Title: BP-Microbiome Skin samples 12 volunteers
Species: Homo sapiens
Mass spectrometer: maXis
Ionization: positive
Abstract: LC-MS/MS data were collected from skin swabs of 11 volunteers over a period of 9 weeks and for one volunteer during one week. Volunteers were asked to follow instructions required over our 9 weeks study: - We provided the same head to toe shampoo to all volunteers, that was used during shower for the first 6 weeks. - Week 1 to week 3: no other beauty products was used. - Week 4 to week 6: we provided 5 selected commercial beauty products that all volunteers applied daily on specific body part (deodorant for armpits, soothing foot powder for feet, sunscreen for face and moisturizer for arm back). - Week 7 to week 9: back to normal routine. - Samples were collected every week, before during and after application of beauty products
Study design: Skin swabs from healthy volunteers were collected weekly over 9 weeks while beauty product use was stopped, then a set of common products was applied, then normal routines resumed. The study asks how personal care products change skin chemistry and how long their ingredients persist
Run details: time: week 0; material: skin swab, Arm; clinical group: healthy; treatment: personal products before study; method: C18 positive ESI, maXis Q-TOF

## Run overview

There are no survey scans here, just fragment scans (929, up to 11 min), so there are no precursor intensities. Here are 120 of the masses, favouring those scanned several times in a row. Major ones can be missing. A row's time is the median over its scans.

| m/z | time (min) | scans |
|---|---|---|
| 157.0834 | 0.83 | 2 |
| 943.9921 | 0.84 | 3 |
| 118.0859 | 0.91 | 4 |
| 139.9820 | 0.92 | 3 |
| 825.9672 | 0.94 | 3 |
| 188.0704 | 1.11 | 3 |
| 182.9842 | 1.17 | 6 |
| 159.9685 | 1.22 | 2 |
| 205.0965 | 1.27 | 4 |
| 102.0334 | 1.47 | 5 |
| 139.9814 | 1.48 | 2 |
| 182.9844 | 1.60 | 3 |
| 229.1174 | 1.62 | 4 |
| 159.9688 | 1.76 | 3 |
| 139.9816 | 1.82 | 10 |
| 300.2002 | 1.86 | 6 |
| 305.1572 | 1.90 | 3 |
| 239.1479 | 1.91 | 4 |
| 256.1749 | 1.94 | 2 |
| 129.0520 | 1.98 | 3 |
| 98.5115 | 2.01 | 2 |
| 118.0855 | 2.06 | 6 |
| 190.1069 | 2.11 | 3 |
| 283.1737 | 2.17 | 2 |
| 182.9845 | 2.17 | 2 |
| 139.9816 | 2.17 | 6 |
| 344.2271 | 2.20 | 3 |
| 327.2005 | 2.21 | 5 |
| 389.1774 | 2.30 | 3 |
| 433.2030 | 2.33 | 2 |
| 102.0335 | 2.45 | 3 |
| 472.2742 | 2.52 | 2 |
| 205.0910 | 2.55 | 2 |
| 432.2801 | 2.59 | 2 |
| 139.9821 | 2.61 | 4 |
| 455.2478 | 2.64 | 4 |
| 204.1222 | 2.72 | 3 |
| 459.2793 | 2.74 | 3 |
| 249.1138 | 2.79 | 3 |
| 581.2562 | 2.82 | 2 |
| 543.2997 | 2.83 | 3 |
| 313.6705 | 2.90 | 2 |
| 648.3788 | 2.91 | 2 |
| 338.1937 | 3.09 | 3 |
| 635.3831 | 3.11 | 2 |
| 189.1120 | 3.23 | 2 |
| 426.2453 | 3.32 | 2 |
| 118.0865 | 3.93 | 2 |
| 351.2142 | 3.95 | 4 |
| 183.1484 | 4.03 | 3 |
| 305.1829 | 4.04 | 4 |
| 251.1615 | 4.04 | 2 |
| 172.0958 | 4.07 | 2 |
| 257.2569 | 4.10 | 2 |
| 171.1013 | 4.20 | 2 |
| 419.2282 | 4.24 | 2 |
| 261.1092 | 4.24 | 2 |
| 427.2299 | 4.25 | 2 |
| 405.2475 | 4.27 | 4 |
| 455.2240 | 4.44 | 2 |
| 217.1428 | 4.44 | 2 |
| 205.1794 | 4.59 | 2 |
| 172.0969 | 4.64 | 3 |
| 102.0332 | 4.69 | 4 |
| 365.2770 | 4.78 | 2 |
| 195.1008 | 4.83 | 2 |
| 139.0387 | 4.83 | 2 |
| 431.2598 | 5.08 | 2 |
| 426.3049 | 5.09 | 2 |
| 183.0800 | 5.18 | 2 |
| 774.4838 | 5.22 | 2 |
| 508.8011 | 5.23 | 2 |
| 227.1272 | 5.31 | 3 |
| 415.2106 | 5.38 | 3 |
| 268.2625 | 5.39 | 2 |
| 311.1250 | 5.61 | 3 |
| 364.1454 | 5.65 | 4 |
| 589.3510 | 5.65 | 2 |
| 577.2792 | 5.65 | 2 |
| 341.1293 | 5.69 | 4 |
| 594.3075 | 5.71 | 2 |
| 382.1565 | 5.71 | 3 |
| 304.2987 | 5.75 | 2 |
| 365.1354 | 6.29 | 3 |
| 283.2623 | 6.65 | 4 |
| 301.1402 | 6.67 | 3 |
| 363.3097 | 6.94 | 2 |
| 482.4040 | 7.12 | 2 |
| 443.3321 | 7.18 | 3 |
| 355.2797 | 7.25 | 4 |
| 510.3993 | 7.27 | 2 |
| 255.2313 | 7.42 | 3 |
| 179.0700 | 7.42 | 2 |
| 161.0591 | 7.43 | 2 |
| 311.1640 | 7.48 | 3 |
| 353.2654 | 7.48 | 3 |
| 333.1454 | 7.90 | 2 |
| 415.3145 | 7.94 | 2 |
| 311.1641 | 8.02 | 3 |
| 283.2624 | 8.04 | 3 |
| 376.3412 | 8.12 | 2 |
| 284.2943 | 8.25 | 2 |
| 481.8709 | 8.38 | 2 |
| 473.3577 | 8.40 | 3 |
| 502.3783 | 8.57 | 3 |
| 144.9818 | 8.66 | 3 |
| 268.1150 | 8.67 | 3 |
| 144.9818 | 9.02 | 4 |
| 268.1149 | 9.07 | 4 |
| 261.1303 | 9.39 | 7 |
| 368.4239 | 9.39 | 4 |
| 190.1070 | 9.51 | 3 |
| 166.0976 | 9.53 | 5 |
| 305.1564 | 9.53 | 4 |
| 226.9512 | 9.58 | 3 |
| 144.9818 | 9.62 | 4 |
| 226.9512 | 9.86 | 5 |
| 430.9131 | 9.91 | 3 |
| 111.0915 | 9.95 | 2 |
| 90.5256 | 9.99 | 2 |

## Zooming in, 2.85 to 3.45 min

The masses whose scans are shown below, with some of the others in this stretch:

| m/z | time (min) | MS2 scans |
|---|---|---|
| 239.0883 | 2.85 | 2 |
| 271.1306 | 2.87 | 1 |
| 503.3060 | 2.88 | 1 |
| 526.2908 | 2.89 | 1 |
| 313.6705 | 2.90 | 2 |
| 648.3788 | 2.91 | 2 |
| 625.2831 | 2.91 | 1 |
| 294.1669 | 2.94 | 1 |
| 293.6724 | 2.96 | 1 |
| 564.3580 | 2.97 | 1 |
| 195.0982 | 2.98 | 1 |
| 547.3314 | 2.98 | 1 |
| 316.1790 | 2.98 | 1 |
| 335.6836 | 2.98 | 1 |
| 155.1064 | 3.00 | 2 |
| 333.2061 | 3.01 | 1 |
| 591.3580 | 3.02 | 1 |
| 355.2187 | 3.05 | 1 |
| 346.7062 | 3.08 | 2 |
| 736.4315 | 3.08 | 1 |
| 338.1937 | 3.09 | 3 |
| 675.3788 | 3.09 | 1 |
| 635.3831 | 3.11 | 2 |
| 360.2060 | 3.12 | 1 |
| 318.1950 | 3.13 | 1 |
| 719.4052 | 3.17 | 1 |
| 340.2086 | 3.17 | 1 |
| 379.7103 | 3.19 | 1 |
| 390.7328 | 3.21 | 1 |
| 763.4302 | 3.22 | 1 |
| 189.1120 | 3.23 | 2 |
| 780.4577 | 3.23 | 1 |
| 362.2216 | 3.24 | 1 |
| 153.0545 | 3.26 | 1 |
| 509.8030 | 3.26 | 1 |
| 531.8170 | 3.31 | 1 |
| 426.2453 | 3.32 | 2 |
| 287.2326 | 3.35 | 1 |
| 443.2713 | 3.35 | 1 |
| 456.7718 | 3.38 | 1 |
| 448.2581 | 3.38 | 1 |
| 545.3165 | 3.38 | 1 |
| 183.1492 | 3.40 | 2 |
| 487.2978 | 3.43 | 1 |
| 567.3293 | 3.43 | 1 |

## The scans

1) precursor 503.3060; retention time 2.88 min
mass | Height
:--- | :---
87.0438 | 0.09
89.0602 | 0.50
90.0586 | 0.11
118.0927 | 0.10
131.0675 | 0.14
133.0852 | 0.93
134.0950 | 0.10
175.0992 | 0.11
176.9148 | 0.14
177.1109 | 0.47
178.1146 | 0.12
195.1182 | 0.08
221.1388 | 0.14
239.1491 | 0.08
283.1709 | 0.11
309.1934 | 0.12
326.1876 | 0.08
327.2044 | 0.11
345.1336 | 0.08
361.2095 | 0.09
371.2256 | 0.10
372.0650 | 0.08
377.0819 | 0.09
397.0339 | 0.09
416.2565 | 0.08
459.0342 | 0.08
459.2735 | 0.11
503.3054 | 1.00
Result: [M+H]+ of C22H46O12, probably undecaethylene glycol, OCCOCCOCCOCCOCCOCCOCCOCCOCCOCCOCCO. Class: Organooxygen compounds. This scan alone may not settle the call.
Peak assignments: m/z 87.0438 C4H7O2+ | m/z 89.0602 C4H9O2+ | m/z 133.0852 C6H13O3+ | m/z 177.1109 C8H17O4+ | m/z 195.1182 C15H15+ | m/z 221.1388 C10H21O5+ | m/z 239.1491 C10H23O6+ | m/z 371.2256 C16H35O9+ | m/z 503.3054 C22H47O12+ precursor
Ranked candidates for C22H46O12 [M+H]+: undecaethylene glycol, OCCOCCOCCOCCOCCOCCOCCOCCOCCOCCOCCO: 0.78 | not listed: 0.22

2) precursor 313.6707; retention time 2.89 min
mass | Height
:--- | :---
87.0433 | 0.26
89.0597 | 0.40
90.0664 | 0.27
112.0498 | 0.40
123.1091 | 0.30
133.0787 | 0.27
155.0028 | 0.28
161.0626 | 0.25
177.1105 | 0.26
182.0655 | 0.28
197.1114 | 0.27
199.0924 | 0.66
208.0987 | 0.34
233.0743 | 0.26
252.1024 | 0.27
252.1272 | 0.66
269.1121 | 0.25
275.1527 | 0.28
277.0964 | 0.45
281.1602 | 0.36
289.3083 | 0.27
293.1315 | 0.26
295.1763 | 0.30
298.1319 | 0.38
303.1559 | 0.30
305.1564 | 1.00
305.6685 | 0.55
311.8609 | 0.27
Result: Fragments with one fitting formula: 89.0597 C4H9O2+, 87.0433 C4H7O2+.

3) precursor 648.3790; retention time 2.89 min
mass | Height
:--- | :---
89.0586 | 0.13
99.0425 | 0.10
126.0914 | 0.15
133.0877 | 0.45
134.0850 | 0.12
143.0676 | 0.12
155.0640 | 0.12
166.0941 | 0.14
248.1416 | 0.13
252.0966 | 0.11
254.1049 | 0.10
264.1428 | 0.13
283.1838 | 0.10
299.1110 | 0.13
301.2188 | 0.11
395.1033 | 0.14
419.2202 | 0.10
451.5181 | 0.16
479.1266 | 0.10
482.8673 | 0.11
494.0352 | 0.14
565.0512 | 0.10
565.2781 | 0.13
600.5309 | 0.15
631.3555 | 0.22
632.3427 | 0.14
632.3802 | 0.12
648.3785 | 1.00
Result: Losses from the precursor: NH3 to 631.3555. Fragments with one fitting formula: 89.0586 C4H9O2+.

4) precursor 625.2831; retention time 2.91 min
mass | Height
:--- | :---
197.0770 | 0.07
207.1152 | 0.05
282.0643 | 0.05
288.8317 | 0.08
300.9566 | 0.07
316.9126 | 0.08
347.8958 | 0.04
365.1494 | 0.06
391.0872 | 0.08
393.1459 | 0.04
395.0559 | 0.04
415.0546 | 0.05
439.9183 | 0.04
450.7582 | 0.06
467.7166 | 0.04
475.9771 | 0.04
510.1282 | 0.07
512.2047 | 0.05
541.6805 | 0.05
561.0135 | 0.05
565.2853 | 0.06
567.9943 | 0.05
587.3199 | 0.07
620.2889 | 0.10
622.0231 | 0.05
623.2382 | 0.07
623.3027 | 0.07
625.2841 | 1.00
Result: Tentative composition C26H50KO14+. Another ion of the same compound would help confirm this.

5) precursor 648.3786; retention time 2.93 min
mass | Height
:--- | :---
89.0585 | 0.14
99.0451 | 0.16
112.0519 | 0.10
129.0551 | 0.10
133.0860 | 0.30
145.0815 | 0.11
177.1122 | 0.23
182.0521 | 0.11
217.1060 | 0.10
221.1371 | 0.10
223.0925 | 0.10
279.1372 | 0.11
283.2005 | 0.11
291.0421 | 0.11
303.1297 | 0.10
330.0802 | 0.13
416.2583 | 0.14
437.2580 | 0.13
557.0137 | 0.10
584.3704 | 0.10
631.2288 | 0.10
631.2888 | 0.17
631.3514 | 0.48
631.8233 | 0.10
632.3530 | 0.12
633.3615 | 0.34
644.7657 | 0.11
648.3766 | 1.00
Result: Losses from the precursor: NH3 to 631.3514. Fragments with one fitting formula: 99.0451 C5H7O2+, 89.0585 C4H9O2+.

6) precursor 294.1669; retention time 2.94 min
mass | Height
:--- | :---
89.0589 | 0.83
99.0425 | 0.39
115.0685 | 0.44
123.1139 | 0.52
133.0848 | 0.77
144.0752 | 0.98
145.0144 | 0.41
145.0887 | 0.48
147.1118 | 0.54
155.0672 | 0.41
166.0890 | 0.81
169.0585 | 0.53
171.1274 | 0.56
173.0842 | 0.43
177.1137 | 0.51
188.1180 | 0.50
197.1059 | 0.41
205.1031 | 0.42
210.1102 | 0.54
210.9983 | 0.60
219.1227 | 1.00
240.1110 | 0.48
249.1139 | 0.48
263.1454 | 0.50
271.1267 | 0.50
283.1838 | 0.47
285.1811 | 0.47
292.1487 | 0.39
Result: Tentative composition C14H25NNaO4+. Another ion of the same compound would help confirm this.

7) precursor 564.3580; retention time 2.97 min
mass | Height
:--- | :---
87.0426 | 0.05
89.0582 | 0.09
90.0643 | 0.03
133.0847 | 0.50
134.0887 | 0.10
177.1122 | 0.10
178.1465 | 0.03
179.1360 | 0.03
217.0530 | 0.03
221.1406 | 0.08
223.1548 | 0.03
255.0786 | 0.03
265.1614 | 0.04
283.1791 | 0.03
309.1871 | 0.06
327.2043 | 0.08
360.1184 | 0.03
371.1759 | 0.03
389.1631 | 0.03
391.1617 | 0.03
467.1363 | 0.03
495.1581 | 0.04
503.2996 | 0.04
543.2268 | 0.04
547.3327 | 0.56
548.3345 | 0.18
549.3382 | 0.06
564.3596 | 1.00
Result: [M+NH4]+ of C24H50O13, probably dodecaethylene glycol, OCCOCCOCCOCCOCCOCCOCCOCCOCCOCCOCCOCCO. Class: Organooxygen compounds.
Peak assignments: m/z 87.0426 C4H7O2+ | m/z 89.0582 C4H9O2+ | m/z 133.0847 C6H13O3+ | m/z 177.1122 C8H17O4+ | m/z 223.1548 C10H23O5+ | m/z 309.1871 C21H25O2+ | m/z 547.3327 C24H51O13+ (loss of NH3) | m/z 564.3596 C24H54NO13+ precursor
Ranked candidates for C24H50O13 [M+NH4]+: dodecaethylene glycol, OCCOCCOCCOCCOCCOCCOCCOCCOCCOCCOCCOCCO: 0.80 | not listed: 0.20

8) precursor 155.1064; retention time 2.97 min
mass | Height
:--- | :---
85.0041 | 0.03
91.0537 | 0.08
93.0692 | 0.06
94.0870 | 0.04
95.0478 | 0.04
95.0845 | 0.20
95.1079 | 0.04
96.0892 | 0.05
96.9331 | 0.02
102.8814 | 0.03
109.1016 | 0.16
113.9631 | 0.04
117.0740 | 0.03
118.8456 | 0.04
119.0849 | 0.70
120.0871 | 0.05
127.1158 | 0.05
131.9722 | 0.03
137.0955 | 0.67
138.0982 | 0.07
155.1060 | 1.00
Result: The ion is C9H15O2+.
Peak assignments: m/z 91.0537 C7H7+ | m/z 93.0692 C7H9+ (loss of C2H6O2) | m/z 95.0478 C6H7O+ (loss of C3H8O) | m/z 95.0845 C7H11+ (loss of C2H4O2) | m/z 109.1016 C8H13+ (loss of CH2O2) | m/z 119.0849 C9H11+ (loss of 2 H2O) | m/z 137.0955 C9H13O+ (loss of H2O) | m/z 155.1060 C9H15O2+ precursor

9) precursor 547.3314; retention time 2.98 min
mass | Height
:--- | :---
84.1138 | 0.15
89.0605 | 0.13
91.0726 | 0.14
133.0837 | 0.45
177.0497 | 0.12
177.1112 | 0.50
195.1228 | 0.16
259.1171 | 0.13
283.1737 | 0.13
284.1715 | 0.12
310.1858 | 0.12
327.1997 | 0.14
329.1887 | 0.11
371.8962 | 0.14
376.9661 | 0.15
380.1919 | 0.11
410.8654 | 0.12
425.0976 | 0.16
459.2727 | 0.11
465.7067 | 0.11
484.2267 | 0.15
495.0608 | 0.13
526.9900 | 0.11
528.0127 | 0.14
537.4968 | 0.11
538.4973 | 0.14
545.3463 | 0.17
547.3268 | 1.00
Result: Comes out with scan 7, and together they fit one molecule, C24H50O13, as [M+NH4]+ there and [M+H]+ here. [M+H]+ of C24H50O13, probably dodecaethylene glycol, OCCOCCOCCOCCOCCOCCOCCOCCOCCOCCOCCOCCO. Much of the strong signal is not assigned to this ion.

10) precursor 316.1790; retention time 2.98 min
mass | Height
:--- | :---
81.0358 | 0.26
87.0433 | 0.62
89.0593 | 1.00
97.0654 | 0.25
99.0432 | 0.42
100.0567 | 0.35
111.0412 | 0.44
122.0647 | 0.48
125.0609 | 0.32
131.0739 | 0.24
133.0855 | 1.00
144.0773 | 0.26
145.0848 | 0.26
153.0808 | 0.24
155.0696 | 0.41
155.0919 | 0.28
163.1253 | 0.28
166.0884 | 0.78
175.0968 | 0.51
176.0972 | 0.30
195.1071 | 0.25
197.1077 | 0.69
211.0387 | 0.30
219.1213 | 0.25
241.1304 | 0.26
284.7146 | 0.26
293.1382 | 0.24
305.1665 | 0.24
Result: Fragments with one fitting formula: 125.0609 C7H9O2+, 89.0593 C4H9O2+, 87.0433 C4H7O2+.

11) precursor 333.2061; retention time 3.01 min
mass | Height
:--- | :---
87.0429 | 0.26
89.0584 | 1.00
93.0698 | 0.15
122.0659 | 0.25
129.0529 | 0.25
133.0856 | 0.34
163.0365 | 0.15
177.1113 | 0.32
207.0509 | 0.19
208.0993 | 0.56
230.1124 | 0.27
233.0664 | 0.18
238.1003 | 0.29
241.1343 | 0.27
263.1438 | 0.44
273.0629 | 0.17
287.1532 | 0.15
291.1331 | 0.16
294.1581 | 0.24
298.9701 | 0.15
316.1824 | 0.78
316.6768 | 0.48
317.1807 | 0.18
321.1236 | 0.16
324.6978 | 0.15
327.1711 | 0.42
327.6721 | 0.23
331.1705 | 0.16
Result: Tentative composition C20H29O4+. Much of the strong signal is not assigned to this ion.

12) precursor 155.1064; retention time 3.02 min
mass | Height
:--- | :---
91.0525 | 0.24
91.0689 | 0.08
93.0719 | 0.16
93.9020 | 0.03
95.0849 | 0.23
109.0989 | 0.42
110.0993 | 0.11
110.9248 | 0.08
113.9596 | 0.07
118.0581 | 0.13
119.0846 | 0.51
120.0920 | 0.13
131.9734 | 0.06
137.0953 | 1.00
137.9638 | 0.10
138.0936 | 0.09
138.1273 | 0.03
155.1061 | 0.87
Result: Likely formula C9H14O2 ([M+H]+, ion C9H15O2+). This scan alone may not settle the call.
Peak assignments: m/z 95.0849 C7H11+ (loss of C2H4O2) | m/z 119.0846 C9H11+ (loss of 2 H2O) | m/z 137.0953 C9H13O+ (loss of H2O) | m/z 155.1061 C9H15O2+ precursor
Ranked candidates for C9H14O2 [M+H]+: 5-pent-4-enyloxolan-2-one, C=CCCCC1CCC(=O)O1: 0.05 | Octahydrocoumarin, trans-(-)-, O=C1CCC2CCCCC2O1: 0.04 | 6-but-3-enyloxan-2-one, C=CCCC1CCCC(=O)O1: 0.03 | not listed: 0.88

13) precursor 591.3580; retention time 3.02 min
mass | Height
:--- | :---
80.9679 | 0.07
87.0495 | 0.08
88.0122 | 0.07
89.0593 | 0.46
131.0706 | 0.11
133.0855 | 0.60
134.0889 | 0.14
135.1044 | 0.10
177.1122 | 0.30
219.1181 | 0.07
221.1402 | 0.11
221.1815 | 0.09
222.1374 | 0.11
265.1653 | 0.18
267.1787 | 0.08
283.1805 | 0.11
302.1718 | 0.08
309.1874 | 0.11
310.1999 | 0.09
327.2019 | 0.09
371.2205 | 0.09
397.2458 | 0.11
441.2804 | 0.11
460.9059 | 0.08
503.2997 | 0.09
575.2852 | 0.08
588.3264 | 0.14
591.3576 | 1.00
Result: [M+H]+ of C26H54O14, probably HO-PEG13-OH, OCCOCCOCCOCCOCCOCCOCCOCCOCCOCCOCCOCCOCCO. Class: Organooxygen compounds.
Peak assignments: m/z 89.0593 C4H9O2+ | m/z 131.0706 C6H11O3+ | m/z 133.0855 C6H13O3+ | m/z 177.1122 C8H17O4+ | m/z 219.1181 C17H15+ | m/z 265.1653 C12H25O6+ | m/z 267.1787 C12H27O6+ | m/z 309.1874 C21H25O2+ | m/z 327.2019 C14H31O8+ | m/z 397.2458 C18H37O9+ | m/z 441.2804 C24H41O7+ | m/z 591.3576 C26H55O14+ precursor
Ranked candidates for C26H54O14 [M+H]+: HO-PEG13-OH, OCCOCCOCCOCCOCCOCCOCCOCCOCCOCCOCCOCCOCCO: 0.83 | not listed: 0.17

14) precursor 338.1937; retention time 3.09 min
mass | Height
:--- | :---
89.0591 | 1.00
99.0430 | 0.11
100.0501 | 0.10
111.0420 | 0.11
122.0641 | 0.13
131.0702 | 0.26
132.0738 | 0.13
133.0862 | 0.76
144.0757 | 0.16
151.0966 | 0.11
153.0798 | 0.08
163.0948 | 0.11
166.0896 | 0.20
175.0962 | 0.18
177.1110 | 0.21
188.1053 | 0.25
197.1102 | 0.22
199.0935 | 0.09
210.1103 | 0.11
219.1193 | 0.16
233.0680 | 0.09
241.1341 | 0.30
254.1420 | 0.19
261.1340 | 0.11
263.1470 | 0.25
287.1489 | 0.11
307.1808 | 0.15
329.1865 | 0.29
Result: Tentative formulas, best first: C14H24N7O3+ 0.23. Fragments with one fitting formula: 144.0757 C5H10N3O2+, 89.0591 C4H9O2+.

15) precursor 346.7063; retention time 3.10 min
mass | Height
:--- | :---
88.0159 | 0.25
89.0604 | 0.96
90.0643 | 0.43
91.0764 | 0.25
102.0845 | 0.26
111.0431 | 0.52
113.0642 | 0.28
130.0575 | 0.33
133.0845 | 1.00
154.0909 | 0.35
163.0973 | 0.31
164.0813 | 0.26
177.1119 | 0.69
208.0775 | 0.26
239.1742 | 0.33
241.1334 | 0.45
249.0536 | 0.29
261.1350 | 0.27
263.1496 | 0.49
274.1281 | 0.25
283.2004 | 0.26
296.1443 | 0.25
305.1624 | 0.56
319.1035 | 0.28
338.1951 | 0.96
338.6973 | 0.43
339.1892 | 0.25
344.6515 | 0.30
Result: Fragments with one fitting formula: 91.0764 C4H11O2+, 89.0604 C4H9O2+.

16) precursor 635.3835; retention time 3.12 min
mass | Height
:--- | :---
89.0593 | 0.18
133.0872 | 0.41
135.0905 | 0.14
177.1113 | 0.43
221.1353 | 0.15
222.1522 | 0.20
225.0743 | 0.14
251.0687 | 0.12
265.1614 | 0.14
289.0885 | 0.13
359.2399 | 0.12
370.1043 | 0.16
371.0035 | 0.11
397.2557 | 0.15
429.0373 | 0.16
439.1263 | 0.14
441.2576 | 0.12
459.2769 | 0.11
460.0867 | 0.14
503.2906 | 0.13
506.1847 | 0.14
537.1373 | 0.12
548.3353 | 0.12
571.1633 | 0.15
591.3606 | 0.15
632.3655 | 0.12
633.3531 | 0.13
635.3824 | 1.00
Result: [M+H]+ of C28H58O15; a weak lead is HO-PEG14-OH, OCCOCCOCCOCCOCCOCCOCCOCCOCCOCCOCCOCCOCCOCCO or something close to it.

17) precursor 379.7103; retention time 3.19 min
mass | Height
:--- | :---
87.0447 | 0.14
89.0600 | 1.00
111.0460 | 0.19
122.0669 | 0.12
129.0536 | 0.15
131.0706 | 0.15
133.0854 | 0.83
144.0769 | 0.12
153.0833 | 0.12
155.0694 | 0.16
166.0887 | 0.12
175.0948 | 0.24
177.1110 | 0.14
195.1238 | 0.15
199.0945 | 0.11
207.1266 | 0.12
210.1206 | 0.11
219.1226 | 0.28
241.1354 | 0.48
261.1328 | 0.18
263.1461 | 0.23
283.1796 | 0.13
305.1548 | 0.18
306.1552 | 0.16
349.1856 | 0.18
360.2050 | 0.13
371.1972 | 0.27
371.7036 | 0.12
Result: Fragments with one fitting formula: 89.0600 C4H9O2+, 87.0447 C4H7O2+.

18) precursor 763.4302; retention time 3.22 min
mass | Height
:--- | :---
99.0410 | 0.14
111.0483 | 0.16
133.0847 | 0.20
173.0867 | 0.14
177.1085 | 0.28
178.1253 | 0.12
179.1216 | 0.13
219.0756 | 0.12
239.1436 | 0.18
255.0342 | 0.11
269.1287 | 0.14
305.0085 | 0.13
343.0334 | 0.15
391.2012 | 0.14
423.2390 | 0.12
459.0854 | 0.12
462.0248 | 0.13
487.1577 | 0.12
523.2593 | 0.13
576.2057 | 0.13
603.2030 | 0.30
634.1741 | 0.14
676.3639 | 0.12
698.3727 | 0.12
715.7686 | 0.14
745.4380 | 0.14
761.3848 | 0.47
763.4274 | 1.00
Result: Unassigned.

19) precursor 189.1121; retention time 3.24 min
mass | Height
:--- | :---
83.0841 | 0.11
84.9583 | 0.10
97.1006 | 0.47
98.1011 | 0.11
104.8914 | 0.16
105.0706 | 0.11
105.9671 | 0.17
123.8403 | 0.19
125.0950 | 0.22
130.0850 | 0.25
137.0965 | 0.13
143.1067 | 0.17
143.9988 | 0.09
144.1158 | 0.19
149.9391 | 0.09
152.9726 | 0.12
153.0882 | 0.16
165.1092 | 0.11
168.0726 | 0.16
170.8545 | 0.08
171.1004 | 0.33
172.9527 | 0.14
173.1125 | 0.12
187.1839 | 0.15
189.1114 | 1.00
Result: Likely formula C9H16O4 ([M+H]+, ion C9H17O4+).

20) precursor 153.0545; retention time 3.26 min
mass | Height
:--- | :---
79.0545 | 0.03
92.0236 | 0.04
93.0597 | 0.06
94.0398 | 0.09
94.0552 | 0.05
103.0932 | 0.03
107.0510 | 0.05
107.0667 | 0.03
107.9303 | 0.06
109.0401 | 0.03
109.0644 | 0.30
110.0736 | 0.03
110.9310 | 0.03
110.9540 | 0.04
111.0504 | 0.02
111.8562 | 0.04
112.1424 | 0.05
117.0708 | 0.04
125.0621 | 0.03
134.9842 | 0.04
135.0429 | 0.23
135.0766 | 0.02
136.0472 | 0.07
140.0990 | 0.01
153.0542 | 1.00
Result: Likely formula C8H8O3 ([M+H]+, ion C8H9O3+).
Peak assignments: m/z 79.0545 C6H7+ (loss of C2H2O3) | m/z 109.0644 C7H9O+ (loss of CO2) | m/z 135.0429 C8H7O2+ (loss of H2O) | m/z 153.0542 C8H9O3+ precursor
Ranked candidates for C8H8O3 [M+H]+: P-Anisic acid, COc1ccc(C(=O)O)cc1: 0.39 | not listed: 0.61

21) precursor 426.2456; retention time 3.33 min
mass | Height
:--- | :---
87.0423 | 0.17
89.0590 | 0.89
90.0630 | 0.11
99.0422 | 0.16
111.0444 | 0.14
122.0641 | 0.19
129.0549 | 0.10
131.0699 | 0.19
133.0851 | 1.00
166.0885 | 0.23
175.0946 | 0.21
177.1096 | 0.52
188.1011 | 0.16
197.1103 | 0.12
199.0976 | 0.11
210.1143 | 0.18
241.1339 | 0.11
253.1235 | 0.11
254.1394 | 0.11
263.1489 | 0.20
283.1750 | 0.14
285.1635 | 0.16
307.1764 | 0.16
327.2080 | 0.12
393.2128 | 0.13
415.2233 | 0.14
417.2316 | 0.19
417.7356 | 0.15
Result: Fragments with one fitting formula: 89.0590 C4H9O2+.

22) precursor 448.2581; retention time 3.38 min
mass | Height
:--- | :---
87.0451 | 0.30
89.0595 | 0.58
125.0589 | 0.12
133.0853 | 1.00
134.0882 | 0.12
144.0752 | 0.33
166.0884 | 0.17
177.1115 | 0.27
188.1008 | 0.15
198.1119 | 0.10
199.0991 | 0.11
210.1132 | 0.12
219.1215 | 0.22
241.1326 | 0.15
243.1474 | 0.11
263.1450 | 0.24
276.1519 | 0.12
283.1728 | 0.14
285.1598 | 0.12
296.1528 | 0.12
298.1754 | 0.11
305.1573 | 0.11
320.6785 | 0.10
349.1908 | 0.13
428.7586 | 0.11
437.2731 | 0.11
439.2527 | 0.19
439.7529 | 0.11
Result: Fragments with one fitting formula: 144.0752 C5H10N3O2+, 89.0595 C4H9O2+, 87.0451 C4H7O2+.

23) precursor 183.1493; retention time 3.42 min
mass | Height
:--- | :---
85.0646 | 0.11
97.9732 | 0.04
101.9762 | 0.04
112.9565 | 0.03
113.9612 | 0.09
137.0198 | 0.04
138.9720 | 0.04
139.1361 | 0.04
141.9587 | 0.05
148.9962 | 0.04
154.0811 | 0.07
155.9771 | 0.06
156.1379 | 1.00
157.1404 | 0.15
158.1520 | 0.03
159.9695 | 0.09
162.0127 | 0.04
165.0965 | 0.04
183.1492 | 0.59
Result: Likely formula C10H18N2O ([M+H]+, ion C10H19N2O+). This scan alone may not settle the call.
Peak assignments: m/z 85.0646 C5H9O+ (loss of C5H10N2) | m/z 156.1379 C9H18NO+ (loss of HCN) | m/z 183.1492 C10H19N2O+ precursor

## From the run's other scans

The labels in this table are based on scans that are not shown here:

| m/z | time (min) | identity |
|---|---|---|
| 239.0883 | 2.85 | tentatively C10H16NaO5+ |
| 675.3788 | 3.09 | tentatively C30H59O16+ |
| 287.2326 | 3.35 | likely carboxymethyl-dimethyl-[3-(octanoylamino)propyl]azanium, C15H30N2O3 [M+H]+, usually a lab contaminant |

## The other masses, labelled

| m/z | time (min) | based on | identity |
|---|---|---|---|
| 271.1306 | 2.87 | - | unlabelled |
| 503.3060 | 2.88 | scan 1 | likely undecaethylene glycol, C22H46O12 [M+H]+, usually a lab contaminant |
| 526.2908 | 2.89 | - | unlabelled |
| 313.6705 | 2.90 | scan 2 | unlabelled |
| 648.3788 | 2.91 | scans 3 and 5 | unlabelled |
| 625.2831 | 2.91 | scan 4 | tentatively C26H50KO14+ |
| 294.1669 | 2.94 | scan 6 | tentatively C14H25NNaO4+ |
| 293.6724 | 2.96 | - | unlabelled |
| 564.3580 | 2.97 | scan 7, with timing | probably [M+NH4]+ of the molecule that gives 547.3314 (likely dodecaethylene glycol), usually a lab contaminant |
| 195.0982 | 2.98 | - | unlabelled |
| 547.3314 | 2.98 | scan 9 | likely dodecaethylene glycol, C24H50O13 [M+H]+ (the spectrum may be mixed), usually a lab contaminant |
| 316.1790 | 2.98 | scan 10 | unlabelled |
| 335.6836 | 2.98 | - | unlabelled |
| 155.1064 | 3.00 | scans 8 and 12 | probably C9H14O2 [M+H]+ |
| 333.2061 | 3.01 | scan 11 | tentatively C20H29O4+ (the spectrum may be mixed) |
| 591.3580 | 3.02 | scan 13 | likely HO-PEG13-OH, C26H54O14 [M+H]+, usually a lab contaminant |
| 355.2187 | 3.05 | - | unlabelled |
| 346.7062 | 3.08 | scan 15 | unlabelled |
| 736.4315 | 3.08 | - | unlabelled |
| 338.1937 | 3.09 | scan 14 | unlabelled |
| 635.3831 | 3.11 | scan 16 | tentatively HO-PEG14-OH or an isomer, C28H58O15 [M+H]+, usually a lab contaminant |
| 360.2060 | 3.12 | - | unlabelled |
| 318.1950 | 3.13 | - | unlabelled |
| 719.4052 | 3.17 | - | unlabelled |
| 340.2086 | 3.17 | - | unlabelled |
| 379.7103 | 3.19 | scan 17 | unlabelled |
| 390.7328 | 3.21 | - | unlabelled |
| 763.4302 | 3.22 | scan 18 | unlabelled |
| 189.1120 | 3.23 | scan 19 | probably C9H16O4 [M+H]+ |
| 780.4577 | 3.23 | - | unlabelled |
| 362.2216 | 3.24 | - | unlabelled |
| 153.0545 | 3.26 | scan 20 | probably C8H8O3 [M+H]+ |
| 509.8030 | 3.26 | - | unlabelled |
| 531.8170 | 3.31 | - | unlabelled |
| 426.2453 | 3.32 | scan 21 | unlabelled |
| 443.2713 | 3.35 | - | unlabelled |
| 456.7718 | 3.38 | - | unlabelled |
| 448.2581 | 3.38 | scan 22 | unlabelled |
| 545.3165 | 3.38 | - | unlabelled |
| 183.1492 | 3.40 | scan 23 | probably C10H18N2O [M+H]+ |
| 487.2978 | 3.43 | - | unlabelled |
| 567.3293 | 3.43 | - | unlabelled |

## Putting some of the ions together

- At 2.98 min, 2 masses probably come from one molecule, likely dodecaethylene glycol (C24H50O13), usually a lab contaminant: 547.3314 [M+H]+ and 564.3580 [M+NH4]+.